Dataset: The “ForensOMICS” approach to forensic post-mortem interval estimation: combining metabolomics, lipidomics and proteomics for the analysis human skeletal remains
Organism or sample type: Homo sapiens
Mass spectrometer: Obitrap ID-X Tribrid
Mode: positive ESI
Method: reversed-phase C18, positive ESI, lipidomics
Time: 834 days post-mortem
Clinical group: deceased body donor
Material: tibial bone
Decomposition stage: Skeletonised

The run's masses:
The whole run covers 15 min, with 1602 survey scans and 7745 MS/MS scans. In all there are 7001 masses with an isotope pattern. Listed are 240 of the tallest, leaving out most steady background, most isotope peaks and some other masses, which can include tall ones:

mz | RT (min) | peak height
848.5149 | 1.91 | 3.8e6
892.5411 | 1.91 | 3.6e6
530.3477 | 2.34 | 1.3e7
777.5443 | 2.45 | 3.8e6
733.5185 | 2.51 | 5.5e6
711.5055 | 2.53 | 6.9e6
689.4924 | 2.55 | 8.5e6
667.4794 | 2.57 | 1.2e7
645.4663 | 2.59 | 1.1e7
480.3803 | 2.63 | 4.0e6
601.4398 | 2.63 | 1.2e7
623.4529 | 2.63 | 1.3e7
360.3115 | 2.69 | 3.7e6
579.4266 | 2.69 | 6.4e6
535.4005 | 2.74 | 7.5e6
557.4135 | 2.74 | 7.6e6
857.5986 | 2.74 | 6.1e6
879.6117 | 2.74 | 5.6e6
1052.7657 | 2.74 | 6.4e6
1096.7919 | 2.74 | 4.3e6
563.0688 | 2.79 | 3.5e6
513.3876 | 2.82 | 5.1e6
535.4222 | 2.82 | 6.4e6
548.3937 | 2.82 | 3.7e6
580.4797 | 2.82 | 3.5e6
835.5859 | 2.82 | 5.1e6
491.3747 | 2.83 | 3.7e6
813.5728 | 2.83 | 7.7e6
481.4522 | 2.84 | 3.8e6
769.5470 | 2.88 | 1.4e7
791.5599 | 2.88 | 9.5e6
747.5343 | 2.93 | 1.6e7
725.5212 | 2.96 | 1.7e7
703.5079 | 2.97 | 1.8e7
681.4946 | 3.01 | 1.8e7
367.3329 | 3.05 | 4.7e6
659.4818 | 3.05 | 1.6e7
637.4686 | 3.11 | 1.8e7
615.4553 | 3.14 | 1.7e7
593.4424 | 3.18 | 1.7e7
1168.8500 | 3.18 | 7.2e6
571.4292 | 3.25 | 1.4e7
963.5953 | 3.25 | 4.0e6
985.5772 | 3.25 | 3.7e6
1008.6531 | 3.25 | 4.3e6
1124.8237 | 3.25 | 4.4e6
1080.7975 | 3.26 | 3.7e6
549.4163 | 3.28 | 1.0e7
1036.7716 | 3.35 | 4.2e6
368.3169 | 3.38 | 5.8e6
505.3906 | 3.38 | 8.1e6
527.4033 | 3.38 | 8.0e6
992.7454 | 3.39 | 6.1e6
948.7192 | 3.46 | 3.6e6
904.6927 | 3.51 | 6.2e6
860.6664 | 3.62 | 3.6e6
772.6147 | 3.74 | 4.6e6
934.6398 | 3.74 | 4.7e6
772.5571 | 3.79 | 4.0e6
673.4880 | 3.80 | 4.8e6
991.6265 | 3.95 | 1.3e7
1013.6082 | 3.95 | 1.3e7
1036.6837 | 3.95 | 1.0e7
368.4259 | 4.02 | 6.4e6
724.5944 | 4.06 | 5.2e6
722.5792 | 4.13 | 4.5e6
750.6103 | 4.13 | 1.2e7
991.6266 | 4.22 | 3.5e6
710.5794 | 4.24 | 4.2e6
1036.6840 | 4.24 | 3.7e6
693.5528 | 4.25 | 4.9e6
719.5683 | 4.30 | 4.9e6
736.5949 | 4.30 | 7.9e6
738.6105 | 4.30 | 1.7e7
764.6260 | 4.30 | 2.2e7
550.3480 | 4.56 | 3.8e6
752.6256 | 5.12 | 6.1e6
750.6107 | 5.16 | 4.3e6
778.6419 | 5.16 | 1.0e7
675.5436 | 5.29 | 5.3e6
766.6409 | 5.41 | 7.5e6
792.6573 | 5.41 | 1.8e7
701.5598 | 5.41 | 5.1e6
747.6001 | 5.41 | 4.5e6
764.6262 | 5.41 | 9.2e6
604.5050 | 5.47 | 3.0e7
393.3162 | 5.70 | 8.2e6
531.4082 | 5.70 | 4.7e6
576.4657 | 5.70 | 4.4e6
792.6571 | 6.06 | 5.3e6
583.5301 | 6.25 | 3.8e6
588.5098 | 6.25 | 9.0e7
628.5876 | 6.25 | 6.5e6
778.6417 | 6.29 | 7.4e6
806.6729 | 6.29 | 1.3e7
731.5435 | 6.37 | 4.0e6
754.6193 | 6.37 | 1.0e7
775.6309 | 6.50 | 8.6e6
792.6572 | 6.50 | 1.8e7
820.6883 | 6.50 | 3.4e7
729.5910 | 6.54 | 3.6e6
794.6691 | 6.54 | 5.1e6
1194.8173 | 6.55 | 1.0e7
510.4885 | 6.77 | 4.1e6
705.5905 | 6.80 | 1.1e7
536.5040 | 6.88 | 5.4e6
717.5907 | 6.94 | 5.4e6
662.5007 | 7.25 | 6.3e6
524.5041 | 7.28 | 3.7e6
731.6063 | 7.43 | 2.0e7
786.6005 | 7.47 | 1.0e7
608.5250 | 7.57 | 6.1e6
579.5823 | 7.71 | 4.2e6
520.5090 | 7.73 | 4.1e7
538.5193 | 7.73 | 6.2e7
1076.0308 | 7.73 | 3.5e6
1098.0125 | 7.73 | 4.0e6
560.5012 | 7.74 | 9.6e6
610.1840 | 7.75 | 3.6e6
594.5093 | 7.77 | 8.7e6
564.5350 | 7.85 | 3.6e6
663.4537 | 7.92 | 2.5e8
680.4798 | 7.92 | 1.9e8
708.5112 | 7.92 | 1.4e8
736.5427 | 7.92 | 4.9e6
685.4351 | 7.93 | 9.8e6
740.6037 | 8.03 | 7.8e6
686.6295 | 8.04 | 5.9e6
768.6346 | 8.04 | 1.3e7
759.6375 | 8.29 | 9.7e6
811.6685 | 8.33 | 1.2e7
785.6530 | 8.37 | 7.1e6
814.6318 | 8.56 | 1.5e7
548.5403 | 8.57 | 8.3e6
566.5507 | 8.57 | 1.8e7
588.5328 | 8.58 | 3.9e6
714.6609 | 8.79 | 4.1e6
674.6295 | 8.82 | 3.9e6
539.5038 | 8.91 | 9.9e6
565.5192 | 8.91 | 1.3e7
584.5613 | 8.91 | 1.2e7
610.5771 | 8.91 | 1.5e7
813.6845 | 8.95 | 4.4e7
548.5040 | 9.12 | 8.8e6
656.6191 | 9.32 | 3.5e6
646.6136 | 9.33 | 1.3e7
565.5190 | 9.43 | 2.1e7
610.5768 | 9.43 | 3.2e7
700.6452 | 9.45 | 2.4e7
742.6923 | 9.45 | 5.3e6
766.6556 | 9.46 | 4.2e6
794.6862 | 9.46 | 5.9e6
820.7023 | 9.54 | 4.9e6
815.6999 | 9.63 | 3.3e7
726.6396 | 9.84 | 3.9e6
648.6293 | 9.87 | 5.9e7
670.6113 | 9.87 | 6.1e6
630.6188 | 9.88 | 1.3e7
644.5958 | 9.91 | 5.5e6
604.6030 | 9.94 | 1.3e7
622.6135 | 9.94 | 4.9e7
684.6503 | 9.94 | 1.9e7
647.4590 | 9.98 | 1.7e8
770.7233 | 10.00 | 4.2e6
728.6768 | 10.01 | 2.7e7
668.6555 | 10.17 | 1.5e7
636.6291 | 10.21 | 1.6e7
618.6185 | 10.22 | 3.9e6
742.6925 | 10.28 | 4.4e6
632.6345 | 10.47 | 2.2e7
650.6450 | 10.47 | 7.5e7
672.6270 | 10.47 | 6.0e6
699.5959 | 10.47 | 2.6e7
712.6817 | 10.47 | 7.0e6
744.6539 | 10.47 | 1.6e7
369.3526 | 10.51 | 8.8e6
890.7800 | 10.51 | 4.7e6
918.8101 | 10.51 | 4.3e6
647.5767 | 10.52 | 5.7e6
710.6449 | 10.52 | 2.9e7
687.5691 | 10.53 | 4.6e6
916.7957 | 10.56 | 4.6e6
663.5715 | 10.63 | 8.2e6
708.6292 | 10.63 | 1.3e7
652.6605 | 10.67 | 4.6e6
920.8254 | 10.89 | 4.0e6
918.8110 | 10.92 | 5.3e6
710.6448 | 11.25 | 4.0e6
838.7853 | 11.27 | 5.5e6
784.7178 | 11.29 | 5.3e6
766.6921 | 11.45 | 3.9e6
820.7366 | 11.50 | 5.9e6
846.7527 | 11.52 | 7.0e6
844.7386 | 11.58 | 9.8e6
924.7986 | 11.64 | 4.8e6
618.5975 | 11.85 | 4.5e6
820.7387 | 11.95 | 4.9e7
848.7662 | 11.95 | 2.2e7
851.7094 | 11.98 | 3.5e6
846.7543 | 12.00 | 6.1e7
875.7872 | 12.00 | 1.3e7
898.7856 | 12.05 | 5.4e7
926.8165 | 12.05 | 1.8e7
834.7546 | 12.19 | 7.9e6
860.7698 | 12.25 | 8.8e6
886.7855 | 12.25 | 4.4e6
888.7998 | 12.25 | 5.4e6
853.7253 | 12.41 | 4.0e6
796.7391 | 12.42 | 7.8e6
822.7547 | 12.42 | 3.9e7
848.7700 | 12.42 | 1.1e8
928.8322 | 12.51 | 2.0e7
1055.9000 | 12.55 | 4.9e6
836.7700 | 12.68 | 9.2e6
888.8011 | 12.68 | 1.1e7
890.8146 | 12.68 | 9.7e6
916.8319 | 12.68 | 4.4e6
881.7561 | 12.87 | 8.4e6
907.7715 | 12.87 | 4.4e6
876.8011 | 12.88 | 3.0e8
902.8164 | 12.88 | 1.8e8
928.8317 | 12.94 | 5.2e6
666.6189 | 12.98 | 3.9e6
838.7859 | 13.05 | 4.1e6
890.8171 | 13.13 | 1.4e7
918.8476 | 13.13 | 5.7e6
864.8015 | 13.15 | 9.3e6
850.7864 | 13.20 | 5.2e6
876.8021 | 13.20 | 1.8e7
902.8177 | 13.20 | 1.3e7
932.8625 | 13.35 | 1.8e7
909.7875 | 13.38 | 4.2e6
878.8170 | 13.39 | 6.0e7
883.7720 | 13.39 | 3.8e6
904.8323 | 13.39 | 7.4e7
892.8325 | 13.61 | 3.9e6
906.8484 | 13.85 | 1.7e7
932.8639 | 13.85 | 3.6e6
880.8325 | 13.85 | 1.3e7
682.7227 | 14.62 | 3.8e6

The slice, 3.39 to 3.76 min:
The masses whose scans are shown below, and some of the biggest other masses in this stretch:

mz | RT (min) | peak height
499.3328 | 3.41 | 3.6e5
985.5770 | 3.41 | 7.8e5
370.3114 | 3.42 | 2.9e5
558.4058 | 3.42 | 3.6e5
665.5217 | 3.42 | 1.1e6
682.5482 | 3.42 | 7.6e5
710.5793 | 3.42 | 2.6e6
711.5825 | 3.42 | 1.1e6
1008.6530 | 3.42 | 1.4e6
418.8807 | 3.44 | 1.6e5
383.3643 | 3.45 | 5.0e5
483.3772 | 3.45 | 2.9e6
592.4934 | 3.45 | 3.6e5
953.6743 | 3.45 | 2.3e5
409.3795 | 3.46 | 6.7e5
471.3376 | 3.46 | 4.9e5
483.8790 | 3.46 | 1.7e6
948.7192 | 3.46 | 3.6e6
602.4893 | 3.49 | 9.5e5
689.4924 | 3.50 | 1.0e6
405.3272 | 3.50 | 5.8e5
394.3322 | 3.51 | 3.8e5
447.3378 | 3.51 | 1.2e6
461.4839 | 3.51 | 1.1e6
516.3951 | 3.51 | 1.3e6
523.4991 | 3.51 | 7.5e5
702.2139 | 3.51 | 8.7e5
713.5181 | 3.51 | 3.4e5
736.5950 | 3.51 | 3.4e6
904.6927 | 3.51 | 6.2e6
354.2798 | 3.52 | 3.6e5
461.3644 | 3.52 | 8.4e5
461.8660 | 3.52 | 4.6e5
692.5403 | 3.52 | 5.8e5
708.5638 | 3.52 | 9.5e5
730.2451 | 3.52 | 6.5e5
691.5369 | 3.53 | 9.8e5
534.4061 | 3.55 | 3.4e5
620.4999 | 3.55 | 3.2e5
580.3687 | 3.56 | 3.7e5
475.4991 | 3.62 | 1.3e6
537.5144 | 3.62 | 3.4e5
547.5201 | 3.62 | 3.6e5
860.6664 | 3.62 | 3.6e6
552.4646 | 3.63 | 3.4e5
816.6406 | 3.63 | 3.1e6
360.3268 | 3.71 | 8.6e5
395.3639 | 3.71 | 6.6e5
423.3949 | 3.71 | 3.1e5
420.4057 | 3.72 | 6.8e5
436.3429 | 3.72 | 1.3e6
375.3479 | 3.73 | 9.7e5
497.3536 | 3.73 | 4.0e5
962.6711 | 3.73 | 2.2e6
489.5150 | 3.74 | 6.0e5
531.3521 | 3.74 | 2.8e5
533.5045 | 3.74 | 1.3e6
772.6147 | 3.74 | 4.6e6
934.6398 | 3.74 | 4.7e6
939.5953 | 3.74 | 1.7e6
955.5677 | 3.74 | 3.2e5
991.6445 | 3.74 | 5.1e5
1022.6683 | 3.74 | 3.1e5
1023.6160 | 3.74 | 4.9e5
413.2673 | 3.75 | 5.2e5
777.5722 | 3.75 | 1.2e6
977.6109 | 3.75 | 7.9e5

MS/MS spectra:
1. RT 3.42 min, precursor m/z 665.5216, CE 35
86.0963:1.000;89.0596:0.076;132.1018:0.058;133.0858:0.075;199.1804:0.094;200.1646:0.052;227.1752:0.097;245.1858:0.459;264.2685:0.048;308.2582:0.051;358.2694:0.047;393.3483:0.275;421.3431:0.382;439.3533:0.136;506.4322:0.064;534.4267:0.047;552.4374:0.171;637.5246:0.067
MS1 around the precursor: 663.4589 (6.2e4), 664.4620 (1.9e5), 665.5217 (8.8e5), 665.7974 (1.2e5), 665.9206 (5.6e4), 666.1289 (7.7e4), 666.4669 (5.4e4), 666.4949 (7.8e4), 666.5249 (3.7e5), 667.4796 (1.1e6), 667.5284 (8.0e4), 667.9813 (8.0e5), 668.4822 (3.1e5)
Ion C37H69N4O6+, likely [M+H]+ of C37H68N4O6; structure open.
Peak assignments:
- 86.0963 = C5H12N+
- 132.1018 = C6H14NO2+
- 199.1804 = C11H23N2O+
- 200.1646 = C11H22NO2+
- 227.1752 = C12H23N2O2+
- 245.1858 = C12H25N2O3+
- 264.2685 = C18H34N+
- 308.2582 = C19H34NO2+
- 358.2694 = C18H36N3O4+
- 393.3483 = C24H45N2O2+
- 421.3431 = C25H45N2O3+
- 439.3533 = C25H47N2O4+
- 534.4267 = C31H56N3O4+
- 552.4374 = C31H58N3O5+
- 637.5246 = C36H69N4O5+ loss of CO

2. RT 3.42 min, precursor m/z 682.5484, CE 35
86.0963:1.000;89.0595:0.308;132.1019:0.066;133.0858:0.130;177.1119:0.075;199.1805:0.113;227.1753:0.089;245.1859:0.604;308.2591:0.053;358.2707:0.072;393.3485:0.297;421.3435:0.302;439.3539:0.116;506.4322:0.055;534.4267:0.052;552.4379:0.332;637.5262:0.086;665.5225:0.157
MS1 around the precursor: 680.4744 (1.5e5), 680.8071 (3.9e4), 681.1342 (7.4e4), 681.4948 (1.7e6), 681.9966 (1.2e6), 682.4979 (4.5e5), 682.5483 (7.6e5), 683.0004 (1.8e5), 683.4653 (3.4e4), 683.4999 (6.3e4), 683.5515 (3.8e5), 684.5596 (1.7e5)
Comes out with scan 1, and the two masses fit one molecule, C37H68N4O6, as [M+H]+ there and [M+NH4]+ here. So this ion is probably C37H72N5O6+.
Peak assignments:
- 86.0963 = C5H12N+
- 132.1019 = C6H14NO2+
- 199.1805 = C11H23N2O+
- 227.1753 = C12H23N2O2+
- 245.1859 = C12H25N2O3+
- 308.2591 = C19H34NO2+
- 393.3485 = C24H45N2O2+
- 421.3435 = C25H45N2O3+
- 439.3539 = C25H47N2O4+
- 534.4267 = C31H56N3O4+
- 637.5262 = C36H69N4O5+ loss of CH3NO
- 665.5225 = C37H69N4O6+ loss of NH3

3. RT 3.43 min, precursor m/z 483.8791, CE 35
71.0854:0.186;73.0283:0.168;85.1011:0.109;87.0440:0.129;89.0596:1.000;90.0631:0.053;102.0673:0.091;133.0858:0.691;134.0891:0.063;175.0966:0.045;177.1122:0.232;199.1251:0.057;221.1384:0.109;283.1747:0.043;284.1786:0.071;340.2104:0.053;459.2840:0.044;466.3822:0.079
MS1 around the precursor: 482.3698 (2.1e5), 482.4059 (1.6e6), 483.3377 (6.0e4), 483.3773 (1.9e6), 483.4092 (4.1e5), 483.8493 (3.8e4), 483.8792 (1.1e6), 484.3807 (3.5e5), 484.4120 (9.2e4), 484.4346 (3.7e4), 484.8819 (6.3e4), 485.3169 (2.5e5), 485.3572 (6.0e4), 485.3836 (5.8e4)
Fragments with one fitting formula: 89.0596 C4H9O2+, 87.0440 C4H7O2+, 85.1011 C6H13+, 73.0283 C3H5O2+, 71.0854 C5H11+. Often a marker: 89.0596 (polyethylene glycol unit); isomers are possible. The spectrum may be mixed.

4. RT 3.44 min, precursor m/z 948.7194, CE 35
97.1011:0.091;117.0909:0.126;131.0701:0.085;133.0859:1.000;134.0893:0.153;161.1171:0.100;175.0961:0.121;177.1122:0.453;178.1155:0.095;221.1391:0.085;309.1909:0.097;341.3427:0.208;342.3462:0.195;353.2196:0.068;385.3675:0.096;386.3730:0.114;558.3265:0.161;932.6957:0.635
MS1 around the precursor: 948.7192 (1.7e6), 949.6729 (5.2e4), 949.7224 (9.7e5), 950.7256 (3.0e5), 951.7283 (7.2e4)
[M+NH4]+ of C48H98O16; a weak lead is CCCCCCCCCCCCCCCCCCOCCOCCOCCOCCOCCOCCOCCOCCOCCOCCOCCOCCOCCOCCOCCO or something close to it.
Candidates for C48H98O16 [M+NH4]+, with the chance of each:
- CCCCCCCCCCCCCCCCCCOCCOCCOCCOCCOCCOCCOCCOCCOCCOCCOCCOCCOCCOCCOCCO, p=0.42
- other, p=0.58
Peak assignments:
- 97.1011 = C7H13+
- 117.0909 = C6H13O2+
- 131.0701 = C6H11O3+
- 161.1171 = C8H17O3+
- 175.0961 = C8H15O4+
- 177.1122 = C8H17O4+
- 309.1909 = C14H29O7+
- 385.3675 = C24H49O3+

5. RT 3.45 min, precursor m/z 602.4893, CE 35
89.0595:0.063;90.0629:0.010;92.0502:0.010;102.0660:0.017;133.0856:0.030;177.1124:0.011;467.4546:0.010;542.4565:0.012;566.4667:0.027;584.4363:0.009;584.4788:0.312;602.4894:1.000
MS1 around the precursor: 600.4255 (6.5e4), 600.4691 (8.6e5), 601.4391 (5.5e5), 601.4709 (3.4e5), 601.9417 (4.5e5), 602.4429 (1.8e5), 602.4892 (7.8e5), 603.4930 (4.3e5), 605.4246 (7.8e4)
Ion C36H64N3O4+, likely [M+H]+ of C36H63N3O4; structure open.
Peak assignments:
- 102.0660 = C3H8N3O+
- 566.4667 = C36H60N3O2+ loss of 2 H2O
- 584.4788 = C36H62N3O3+ loss of H2O
- 602.4894 = C36H64N3O4+ (precursor)

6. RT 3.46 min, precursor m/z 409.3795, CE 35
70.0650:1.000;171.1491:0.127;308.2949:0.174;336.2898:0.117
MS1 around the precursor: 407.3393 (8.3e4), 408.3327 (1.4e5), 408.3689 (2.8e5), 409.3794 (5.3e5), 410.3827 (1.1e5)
Best ion formula, uncertain: C25H49N2O2+. This scan alone may not settle the call.
Peak assignments:
- 70.0650 = C4H8N+
- 171.1491 = C9H19N2O+
- 308.2949 = C20H38NO+
- 336.2898 = C21H38NO2+ loss of C4H11N

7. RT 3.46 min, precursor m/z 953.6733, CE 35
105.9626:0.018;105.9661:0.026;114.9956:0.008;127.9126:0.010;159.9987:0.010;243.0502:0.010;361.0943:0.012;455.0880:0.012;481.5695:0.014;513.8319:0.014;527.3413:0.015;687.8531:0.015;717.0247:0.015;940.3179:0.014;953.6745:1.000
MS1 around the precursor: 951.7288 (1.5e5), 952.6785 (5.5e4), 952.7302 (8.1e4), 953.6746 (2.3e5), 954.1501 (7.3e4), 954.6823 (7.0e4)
Elutes with scan 4, and together they fit one molecule, C48H98O16, as [M+NH4]+ there and [M+Na]+ here. So this ion is probably C48H98NaO16+.

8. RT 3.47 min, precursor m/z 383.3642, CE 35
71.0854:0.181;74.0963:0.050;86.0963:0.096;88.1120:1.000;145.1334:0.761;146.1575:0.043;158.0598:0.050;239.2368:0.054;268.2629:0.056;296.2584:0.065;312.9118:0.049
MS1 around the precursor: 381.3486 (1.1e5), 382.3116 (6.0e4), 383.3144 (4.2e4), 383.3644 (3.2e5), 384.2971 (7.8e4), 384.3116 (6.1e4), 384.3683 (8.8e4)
Candidate ion formulas, none certain: C23H47N2O2+, score 0.54. The first would be C23H46N2O2 as [M+H]+. If C23H47N2O2+: fragments: 296.2584 C18H34NO2+, 268.2629 C17H34NO+, 239.2368 C16H31O+, 145.1334 C7H17N2O+, 88.1120 C5H14N+, 86.0963 C5H12N+, 74.0963 C4H12N+, 71.0854 C5H11+.

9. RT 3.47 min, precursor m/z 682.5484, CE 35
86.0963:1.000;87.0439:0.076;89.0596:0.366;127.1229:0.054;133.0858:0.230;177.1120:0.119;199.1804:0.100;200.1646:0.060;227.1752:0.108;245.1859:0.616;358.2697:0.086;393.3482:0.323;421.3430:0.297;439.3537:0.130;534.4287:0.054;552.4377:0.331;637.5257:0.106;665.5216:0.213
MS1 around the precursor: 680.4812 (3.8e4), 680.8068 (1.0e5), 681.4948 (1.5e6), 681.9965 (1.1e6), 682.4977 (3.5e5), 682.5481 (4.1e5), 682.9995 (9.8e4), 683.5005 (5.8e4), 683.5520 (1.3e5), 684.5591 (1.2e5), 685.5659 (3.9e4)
Elutes with scan 1, and together they fit one molecule, C37H68N4O6, as [M+H]+ there and [M+NH4]+ here. That would make the ion C37H72N5O6+.
Peak assignments:
- 86.0963 = C5H12N+
- 87.0439 = C4H7O2+
- 127.1229 = C7H15N2+
- 199.1804 = C11H23N2O+
- 200.1646 = C11H22NO2+
- 227.1752 = C12H23N2O2+
- 245.1859 = C12H25N2O3+
- 358.2697 = C18H36N3O4+
- 393.3482 = C24H45N2O2+
- 421.3430 = C25H45N2O3+
- 439.3537 = C25H47N2O4+
- 637.5257 = C36H69N4O5+ loss of CH3NO
- 665.5216 = C37H69N4O6+ loss of NH3

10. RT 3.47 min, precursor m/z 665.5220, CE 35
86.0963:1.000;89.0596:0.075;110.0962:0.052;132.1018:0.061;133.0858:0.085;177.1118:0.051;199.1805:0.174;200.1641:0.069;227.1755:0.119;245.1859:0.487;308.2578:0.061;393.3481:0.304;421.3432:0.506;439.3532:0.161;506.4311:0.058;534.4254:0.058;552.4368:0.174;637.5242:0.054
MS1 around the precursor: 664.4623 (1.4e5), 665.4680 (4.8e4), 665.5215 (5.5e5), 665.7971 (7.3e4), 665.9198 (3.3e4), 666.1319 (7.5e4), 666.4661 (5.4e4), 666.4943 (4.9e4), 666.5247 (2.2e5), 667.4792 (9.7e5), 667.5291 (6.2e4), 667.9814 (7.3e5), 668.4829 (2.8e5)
Ion C37H69N4O6+, likely [M+H]+ of C37H68N4O6; structure open.
Peak assignments:
- 86.0963 = C5H12N+
- 110.0962 = C7H12N+
- 132.1018 = C6H14NO2+
- 199.1805 = C11H23N2O+
- 200.1641 = C11H22NO2+
- 227.1755 = C12H23N2O2+
- 245.1859 = C12H25N2O3+
- 308.2578 = C19H34NO2+
- 393.3481 = C24H45N2O2+
- 421.3432 = C25H45N2O3+
- 439.3532 = C25H47N2O4+
- 506.4311 = C30H56N3O3+
- 534.4254 = C31H56N3O4+
- 552.4368 = C31H58N3O5+
- 637.5242 = C36H69N4O5+ loss of CO

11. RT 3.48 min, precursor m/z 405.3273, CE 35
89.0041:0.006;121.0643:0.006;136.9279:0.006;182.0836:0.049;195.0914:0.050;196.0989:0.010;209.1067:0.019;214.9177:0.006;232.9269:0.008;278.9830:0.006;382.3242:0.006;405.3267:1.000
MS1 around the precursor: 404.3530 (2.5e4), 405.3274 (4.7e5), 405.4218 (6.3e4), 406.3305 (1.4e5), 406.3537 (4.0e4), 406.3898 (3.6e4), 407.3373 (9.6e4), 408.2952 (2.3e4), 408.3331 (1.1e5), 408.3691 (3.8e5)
Fragments with one fitting formula: 121.0643 C8H9O+. Candidate ion formulas, none certain: C28H41N2+, score 0.21.

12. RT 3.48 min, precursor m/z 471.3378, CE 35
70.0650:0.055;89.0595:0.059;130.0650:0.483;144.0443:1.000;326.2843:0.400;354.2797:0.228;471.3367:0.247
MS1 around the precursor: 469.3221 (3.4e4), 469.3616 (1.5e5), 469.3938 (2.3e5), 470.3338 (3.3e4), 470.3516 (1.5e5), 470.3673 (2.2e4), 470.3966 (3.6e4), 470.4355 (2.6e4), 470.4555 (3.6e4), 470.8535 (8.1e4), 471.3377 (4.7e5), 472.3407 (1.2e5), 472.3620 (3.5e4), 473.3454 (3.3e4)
Candidate ion formulas, none certain: C24H47N4O3S+, score 0.64. The first would be C24H46N4O3S as [M+H]+. If C24H47N4O3S+: peaks explained: 326.2843 C23H36N+, 144.0443 C9H6NO+, 130.0650 C9H8N+, 70.0650 C4H8N+.

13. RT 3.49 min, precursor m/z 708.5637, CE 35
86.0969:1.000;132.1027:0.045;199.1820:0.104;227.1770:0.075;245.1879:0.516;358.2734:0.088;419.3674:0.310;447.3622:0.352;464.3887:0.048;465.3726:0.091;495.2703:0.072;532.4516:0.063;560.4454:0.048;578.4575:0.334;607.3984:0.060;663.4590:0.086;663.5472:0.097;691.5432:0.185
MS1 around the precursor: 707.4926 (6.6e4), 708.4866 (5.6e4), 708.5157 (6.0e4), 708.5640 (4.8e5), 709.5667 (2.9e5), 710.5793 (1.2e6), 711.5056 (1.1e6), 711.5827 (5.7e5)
Best ion formula, uncertain: C39H74N5O6+. Another ion of the same compound would help confirm this.
Peak assignments:
- 86.0969 = C5H12N+
- 132.1027 = C6H14NO2+
- 245.1879 = C15H23N3+•
- 358.2734 = C23H36NO2+
- 532.4516 = C37H58NO+

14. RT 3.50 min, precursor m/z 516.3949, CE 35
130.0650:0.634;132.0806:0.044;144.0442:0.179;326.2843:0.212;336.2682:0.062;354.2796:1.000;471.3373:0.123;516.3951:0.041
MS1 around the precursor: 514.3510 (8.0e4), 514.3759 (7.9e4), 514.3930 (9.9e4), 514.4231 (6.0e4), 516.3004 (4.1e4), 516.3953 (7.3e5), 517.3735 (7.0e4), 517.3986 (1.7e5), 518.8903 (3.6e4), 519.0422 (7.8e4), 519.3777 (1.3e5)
Neutral losses: C2H7N to 471.3373. Fragments with one fitting formula: 130.0650 C9H8N+. Often a marker: 130.0650 (indole methylene); isomers are possible. Candidate ion formulas, none certain: C34H50N3O+, score 0.17.

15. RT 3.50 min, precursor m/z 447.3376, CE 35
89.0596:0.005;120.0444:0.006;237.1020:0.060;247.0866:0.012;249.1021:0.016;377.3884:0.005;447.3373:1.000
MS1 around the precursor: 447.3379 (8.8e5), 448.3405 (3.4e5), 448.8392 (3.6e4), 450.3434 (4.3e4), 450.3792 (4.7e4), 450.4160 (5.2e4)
Fragments with one fitting formula: 89.0596 C4H9O2+. Candidate ion formulas, none certain: C30H43N2O+, score 0.46.

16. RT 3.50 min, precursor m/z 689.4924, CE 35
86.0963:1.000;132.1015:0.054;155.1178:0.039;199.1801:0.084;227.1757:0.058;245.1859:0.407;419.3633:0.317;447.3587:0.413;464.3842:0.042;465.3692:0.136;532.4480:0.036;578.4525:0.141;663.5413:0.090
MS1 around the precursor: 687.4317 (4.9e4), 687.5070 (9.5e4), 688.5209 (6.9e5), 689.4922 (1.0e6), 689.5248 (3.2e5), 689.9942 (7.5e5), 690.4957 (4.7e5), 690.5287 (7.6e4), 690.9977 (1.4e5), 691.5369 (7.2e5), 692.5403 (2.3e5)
Fragments with one fitting formula: 132.1015 C6H14NO2+, 86.0963 C5H12N+. Often a marker: 86.0963 (leucine or isoleucine immonium); isomers are possible. The spectrum may be mixed.

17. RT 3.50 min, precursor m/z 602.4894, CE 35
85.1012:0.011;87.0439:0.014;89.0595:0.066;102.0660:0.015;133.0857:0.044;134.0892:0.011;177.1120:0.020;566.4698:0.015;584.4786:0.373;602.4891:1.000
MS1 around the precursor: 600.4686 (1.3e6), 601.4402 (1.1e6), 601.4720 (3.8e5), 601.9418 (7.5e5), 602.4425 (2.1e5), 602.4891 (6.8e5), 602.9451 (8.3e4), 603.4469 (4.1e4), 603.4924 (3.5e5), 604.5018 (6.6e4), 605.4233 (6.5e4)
Ion C36H64N3O4+, likely [M+H]+ of C36H63N3O4; structure open.
Peak assignments:
- 584.4786 = C36H62N3O3+ loss of H2O
- 602.4891 = C36H64N3O4+ (precursor)

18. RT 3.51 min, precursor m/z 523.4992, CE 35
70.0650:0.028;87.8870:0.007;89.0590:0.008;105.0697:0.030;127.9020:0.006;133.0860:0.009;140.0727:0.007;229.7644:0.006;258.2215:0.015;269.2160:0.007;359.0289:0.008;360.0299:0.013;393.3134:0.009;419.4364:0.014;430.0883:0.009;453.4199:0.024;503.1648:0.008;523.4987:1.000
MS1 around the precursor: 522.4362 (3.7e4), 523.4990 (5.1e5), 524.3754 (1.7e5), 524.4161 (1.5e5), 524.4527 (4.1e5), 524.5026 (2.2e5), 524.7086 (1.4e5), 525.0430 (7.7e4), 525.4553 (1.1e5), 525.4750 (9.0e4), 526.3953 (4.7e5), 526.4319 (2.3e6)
Fragments with one fitting formula: 105.0697 C8H9+, 89.0590 C4H9O2+, 70.0650 C4H8N+. Often a marker: 89.0590 (polyethylene glycol unit), 70.0650 (proline immonium); isomers are possible.

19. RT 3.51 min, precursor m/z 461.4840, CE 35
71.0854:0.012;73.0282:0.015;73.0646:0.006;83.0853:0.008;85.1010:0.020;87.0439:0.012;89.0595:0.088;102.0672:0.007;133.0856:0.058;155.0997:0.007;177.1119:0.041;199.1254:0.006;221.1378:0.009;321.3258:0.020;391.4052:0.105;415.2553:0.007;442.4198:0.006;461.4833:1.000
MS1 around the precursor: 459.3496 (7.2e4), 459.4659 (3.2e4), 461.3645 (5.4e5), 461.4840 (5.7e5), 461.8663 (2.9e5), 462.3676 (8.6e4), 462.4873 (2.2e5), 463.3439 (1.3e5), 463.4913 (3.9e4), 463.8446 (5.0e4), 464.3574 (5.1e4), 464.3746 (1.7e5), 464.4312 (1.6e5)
Fragments with one fitting formula: 89.0595 C4H9O2+, 87.0439 C4H7O2+, 85.1010 C6H13+, 83.0853 C6H11+, 73.0646 C4H9O+, 73.0282 C3H5O2+, 71.0854 C5H11+. Often a marker: 89.0595 (polyethylene glycol unit); isomers are possible. The spectrum may be mixed.

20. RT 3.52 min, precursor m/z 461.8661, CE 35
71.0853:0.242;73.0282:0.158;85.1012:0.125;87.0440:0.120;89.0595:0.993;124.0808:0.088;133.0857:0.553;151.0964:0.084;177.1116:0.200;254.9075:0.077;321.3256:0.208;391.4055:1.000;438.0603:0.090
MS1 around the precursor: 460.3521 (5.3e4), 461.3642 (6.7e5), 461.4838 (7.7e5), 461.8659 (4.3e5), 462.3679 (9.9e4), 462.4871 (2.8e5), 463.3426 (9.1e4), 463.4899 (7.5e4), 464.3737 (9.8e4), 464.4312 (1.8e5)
Fragments with one fitting formula: 151.0964 C6H15O4+, 89.0595 C4H9O2+, 87.0440 C4H7O2+, 85.1012 C6H13+, 73.0282 C3H5O2+, 71.0853 C5H11+. Often a marker: 89.0595 (polyethylene glycol unit); isomers are possible. The spectrum may be mixed.

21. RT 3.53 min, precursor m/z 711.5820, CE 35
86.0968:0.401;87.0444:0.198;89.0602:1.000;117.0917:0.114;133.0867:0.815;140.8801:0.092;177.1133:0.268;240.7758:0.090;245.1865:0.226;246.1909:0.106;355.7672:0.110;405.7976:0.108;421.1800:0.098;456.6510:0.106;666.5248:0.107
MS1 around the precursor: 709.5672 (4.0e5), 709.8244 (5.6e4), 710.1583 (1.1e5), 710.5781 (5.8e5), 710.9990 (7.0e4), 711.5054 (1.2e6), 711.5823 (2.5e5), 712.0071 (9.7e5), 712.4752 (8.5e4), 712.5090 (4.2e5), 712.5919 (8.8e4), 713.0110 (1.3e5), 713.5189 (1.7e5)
Fragments with one fitting formula: 89.0602 C4H9O2+, 87.0444 C4H7O2+, 86.0968 C5H12N+. Often a marker: 89.0602 (polyethylene glycol unit), 86.0968 (leucine or isoleucine immonium); isomers are possible. The spectrum may be mixed.

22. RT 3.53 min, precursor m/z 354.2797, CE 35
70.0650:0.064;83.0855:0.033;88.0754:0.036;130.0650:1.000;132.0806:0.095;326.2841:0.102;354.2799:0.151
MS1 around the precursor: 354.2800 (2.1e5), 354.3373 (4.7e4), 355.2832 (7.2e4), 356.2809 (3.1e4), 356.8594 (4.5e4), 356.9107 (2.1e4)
Neutral losses: CO to 326.2841. Candidate ion formulas, none certain: C24H36NO+, score 0.88. The first would be C24H35NO as [M+H]+. If C24H36NO+: fragment formulas: 326.2841 C23H36N+, 132.0806 C9H10N+, 130.0650 C9H8N+, 70.0650 C4H8N+.

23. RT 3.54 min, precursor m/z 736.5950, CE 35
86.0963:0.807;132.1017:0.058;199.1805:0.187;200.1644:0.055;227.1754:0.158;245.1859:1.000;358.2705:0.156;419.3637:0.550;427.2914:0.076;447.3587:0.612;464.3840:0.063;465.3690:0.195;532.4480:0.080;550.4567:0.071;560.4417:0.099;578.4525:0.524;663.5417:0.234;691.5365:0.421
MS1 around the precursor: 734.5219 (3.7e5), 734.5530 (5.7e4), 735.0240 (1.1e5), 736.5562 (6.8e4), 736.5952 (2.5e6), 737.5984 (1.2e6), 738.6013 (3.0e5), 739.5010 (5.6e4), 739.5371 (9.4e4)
Neutral losses: C2H7N to 691.5365. Fragments with one fitting formula: 132.1017 C6H14NO2+, 86.0963 C5H12N+. Often a marker: 86.0963 (leucine or isoleucine immonium); isomers are possible.

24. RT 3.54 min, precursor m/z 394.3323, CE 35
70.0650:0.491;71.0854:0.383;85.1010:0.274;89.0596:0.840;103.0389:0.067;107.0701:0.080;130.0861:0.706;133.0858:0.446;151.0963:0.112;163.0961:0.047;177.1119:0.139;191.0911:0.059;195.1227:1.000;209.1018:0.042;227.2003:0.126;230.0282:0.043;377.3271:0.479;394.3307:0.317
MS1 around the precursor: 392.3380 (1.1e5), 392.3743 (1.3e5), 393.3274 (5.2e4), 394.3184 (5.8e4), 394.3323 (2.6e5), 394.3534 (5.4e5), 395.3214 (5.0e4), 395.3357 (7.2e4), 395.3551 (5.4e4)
Best ion formula, uncertain: C24H44NO3+. This scan alone may not settle the call. The spectrum may be mixed.
Peak assignments:
- 70.0650 = C4H8N+
- 71.0854 = C5H11+
- 85.1010 = C6H13+
- 103.0389 = C4H7O3+
- 107.0701 = C4H11O3+
- 130.0861 = C6H12NO2+
- 227.2003 = C14H27O2+
- 377.3271 = C24H43NO2+•
- 394.3307 = C24H44NO3+ (precursor)

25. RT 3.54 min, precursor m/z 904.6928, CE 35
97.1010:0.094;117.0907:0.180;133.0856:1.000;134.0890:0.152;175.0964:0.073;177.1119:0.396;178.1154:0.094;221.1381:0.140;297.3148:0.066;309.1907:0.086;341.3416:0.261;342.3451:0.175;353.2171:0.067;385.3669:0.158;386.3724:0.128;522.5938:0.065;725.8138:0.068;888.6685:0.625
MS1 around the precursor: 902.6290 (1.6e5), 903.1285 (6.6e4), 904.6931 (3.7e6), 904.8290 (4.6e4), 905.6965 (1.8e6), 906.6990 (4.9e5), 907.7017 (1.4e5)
[M+NH4]+ of C46H94O15; a weak lead is CCCCCCCCCCCCCCCCCCOCCOCCOCCOCCOCCOCCOCCOCCOCCOCCOCCOCCOCCOCCO or something close to it.
Peak assignments:
- 97.1010 = C7H13+
- 117.0907 = C6H13O2+
- 175.0964 = C8H15O4+
- 177.1119 = C8H17O4+
- 221.1381 = C10H21O5+
- 297.3148 = C20H41O+
- 309.1907 = C14H29O7+
- 341.3416 = C22H45O2+
- 353.2171 = C16H33O8+
- 385.3669 = C24H49O3+

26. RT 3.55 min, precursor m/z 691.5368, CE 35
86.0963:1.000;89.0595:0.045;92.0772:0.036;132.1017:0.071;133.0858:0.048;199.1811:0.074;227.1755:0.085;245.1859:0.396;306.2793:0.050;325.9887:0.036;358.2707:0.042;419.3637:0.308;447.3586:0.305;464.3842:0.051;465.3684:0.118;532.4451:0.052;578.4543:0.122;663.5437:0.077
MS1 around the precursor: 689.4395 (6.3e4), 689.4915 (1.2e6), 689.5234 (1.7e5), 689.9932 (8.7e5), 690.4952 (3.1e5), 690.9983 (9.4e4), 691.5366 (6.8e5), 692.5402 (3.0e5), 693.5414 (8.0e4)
Appears at about the same time as scan 13, and the two masses fit one molecule, C39H70N4O6, as [M+NH4]+ there and [M+H]+ here. That would make the ion C39H71N4O6+.
Peak assignments:
- 86.0963 = C5H12N+
- 132.1017 = C6H14NO2+
- 199.1811 = C11H23N2O+
- 227.1755 = C12H23N2O2+
- 245.1859 = C12H25N2O3+
- 306.2793 = C20H36NO+
- 419.3637 = C26H47N2O2+
- 447.3586 = C27H47N2O3+
- 464.3842 = C27H50N3O3+
- 465.3684 = C27H49N2O4+
- 532.4451 = C32H58N3O3+
- 663.5437 = C38H71N4O5+ loss of CO

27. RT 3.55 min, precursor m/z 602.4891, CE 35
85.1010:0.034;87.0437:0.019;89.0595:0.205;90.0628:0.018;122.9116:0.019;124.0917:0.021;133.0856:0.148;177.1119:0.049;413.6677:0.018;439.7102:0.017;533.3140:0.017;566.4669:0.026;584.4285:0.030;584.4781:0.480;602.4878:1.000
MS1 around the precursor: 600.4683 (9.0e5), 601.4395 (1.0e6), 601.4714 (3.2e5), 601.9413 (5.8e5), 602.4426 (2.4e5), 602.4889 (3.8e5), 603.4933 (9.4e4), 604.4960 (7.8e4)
Ion C36H64N3O4+, likely [M+H]+ of C36H63N3O4; structure open.
Peak assignments:
- 85.1010 = C6H13+
- 566.4669 = C36H60N3O2+ loss of 2 H2O
- 584.4781 = C36H62N3O3+ loss of H2O
- 602.4878 = C36H64N3O4+ (precursor)

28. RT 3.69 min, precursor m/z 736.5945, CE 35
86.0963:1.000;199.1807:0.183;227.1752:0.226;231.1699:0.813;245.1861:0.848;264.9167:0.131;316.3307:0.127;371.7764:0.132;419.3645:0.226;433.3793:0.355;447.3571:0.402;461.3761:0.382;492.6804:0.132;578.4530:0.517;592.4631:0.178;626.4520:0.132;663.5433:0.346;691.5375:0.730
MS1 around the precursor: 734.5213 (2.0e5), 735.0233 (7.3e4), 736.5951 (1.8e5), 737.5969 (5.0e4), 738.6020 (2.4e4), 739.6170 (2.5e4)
Neutral losses: C2H7N to 691.5375. Fragments with one fitting formula: 86.0963 C5H12N+. Often a marker: 86.0963 (leucine or isoleucine immonium); isomers are possible.

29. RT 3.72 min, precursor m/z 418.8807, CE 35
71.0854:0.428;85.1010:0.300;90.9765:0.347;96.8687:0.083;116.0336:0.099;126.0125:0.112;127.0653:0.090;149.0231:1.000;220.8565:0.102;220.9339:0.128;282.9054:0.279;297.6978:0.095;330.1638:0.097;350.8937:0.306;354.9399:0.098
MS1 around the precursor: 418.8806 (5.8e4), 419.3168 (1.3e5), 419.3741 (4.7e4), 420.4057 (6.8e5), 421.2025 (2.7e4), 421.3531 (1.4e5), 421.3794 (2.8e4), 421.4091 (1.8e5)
Fragments with one fitting formula: 116.0336 C4H6NO3+, 85.1010 C6H13+, 71.0854 C5H11+. The spectrum may be mixed.

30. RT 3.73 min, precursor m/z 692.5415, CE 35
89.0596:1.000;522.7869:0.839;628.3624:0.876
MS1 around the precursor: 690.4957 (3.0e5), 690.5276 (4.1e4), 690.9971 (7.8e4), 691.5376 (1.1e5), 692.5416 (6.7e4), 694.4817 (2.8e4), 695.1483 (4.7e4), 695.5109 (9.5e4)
Best ion formula, uncertain: C39H71N4O6+. The selected precursor is its M+1 isotope peak.

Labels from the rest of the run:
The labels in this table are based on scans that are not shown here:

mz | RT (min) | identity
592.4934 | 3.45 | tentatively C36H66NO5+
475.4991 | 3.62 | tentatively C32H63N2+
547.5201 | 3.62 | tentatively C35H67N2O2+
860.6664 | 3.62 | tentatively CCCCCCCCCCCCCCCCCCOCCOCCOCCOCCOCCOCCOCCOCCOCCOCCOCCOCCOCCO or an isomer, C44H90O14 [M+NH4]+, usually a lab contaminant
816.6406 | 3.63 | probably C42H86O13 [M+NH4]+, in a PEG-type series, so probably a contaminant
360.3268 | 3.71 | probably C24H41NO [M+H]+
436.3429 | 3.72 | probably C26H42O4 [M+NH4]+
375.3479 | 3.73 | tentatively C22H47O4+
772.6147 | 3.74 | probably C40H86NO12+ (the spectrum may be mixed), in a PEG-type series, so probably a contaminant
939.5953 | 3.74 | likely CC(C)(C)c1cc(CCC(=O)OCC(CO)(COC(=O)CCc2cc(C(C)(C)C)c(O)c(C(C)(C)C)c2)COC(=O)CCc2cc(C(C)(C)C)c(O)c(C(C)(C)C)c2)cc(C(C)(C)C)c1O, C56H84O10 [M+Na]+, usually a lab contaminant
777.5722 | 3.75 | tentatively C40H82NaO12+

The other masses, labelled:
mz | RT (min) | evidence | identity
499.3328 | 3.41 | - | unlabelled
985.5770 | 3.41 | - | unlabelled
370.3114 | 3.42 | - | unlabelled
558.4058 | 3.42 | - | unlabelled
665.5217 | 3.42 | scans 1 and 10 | probably C37H68N4O6 [M+H]+
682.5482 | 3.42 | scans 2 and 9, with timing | probably [M+NH4]+ of the molecule that gives 665.5217 (C37H68N4O6)
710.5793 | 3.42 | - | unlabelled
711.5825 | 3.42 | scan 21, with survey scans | probably an isotope peak of 710.5793
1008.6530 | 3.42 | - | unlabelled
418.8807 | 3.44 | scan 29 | unlabelled
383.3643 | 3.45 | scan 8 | unlabelled
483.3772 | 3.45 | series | likely an ethoxylated polymer, in a series 44.026 Da apart in neutral mass
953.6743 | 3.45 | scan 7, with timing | probably [M+Na]+ of the molecule that gives 948.7192 (C48H98O16), usually a lab contaminant
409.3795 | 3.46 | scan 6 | tentatively C25H49N2O2+
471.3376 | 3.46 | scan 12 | unlabelled
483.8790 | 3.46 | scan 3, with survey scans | probably an isotope peak of 483.3772
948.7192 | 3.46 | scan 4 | tentatively CCCCCCCCCCCCCCCCCCOCCOCCOCCOCCOCCOCCOCCOCCOCCOCCOCCOCCOCCOCCOCCO or an isomer, C48H98O16 [M+NH4]+, usually a lab contaminant
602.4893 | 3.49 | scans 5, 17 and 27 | probably C36H63N3O4 [M+H]+
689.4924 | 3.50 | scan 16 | unlabelled
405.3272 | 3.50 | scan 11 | unlabelled
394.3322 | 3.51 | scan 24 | tentatively C24H44NO3+ (the spectrum may be mixed)
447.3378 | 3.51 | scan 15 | unlabelled
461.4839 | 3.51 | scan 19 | unlabelled
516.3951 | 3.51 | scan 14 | unlabelled
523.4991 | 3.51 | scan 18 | unlabelled
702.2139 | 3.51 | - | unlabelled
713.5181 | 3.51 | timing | probably [M+Na]+ of the molecule that gives 691.5369 (tentatively C39H70N4O6)
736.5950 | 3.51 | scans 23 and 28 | unlabelled
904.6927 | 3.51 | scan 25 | tentatively CCCCCCCCCCCCCCCCCCOCCOCCOCCOCCOCCOCCOCCOCCOCCOCCOCCOCCOCCOCCO or an isomer, C46H94O15 [M+NH4]+, usually a lab contaminant
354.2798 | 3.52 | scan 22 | unlabelled
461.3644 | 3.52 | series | likely an ethoxylated polymer, in a series 44.026 Da apart in neutral mass
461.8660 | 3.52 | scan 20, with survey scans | probably an isotope peak of 461.3644
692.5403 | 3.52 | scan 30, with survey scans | probably an isotope peak of 691.5369
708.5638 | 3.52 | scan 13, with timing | probably [M+NH4]+ of the molecule that gives 691.5369 (tentatively C39H70N4O6)
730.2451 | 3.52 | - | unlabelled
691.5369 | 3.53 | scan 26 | tentatively C39H71N4O6+, which with 713.5181 and 708.5638 fits [M+H]+ of C39H70N4O6
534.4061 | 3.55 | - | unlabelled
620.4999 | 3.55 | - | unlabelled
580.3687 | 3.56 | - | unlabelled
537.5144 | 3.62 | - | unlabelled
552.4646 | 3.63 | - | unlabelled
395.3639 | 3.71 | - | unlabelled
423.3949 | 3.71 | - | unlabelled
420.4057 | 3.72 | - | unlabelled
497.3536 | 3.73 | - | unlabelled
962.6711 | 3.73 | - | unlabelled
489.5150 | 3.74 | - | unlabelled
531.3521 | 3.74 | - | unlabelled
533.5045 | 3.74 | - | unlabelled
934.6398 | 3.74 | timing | probably [M+NH4]+ of the molecule that gives 939.5953 (C56H84O10), usually a lab contaminant
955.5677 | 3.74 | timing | probably [M+K]+ of the molecule that gives 939.5953 (C56H84O10), usually a lab contaminant
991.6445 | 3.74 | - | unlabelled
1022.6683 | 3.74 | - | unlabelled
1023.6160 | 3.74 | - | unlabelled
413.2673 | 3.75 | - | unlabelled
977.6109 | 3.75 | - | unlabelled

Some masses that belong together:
- At 3.42 min, 2 masses probably come from one molecule, C37H68N4O6: 665.5217 [M+H]+ and 682.5482 [M+NH4]+.
- At 3.46 min, 2 masses probably come from one molecule, tentatively CCCCCCCCCCCCCCCCCCOCCOCCOCCOCCOCCOCCOCCOCCOCCOCCOCCOCCOCCOCCOCCO or an isomer (C48H98O16), usually a lab contaminant: 948.7192 [M+NH4]+ and 953.6743 [M+Na]+.
- At 3.53 min, 3 masses probably come from one molecule, C39H70N4O6: 691.5369 [M+H]+, 713.5181 [M+Na]+ and 708.5638 [M+NH4]+.
- At 3.74 min, 3 masses probably come from one molecule, likely CC(C)(C)c1cc(CCC(=O)OCC(CO)(COC(=O)CCc2cc(C(C)(C)C)c(O)c(C(C)(C)C)c2)COC(=O)CCc2cc(C(C)(C)C)c(O)c(C(C)(C)C)c2)cc(C(C)(C)C)c1O (C56H84O10), usually a lab contaminant: 939.5953 [M+Na]+, 934.6398 [M+NH4]+ and 955.5677 [M+K]+.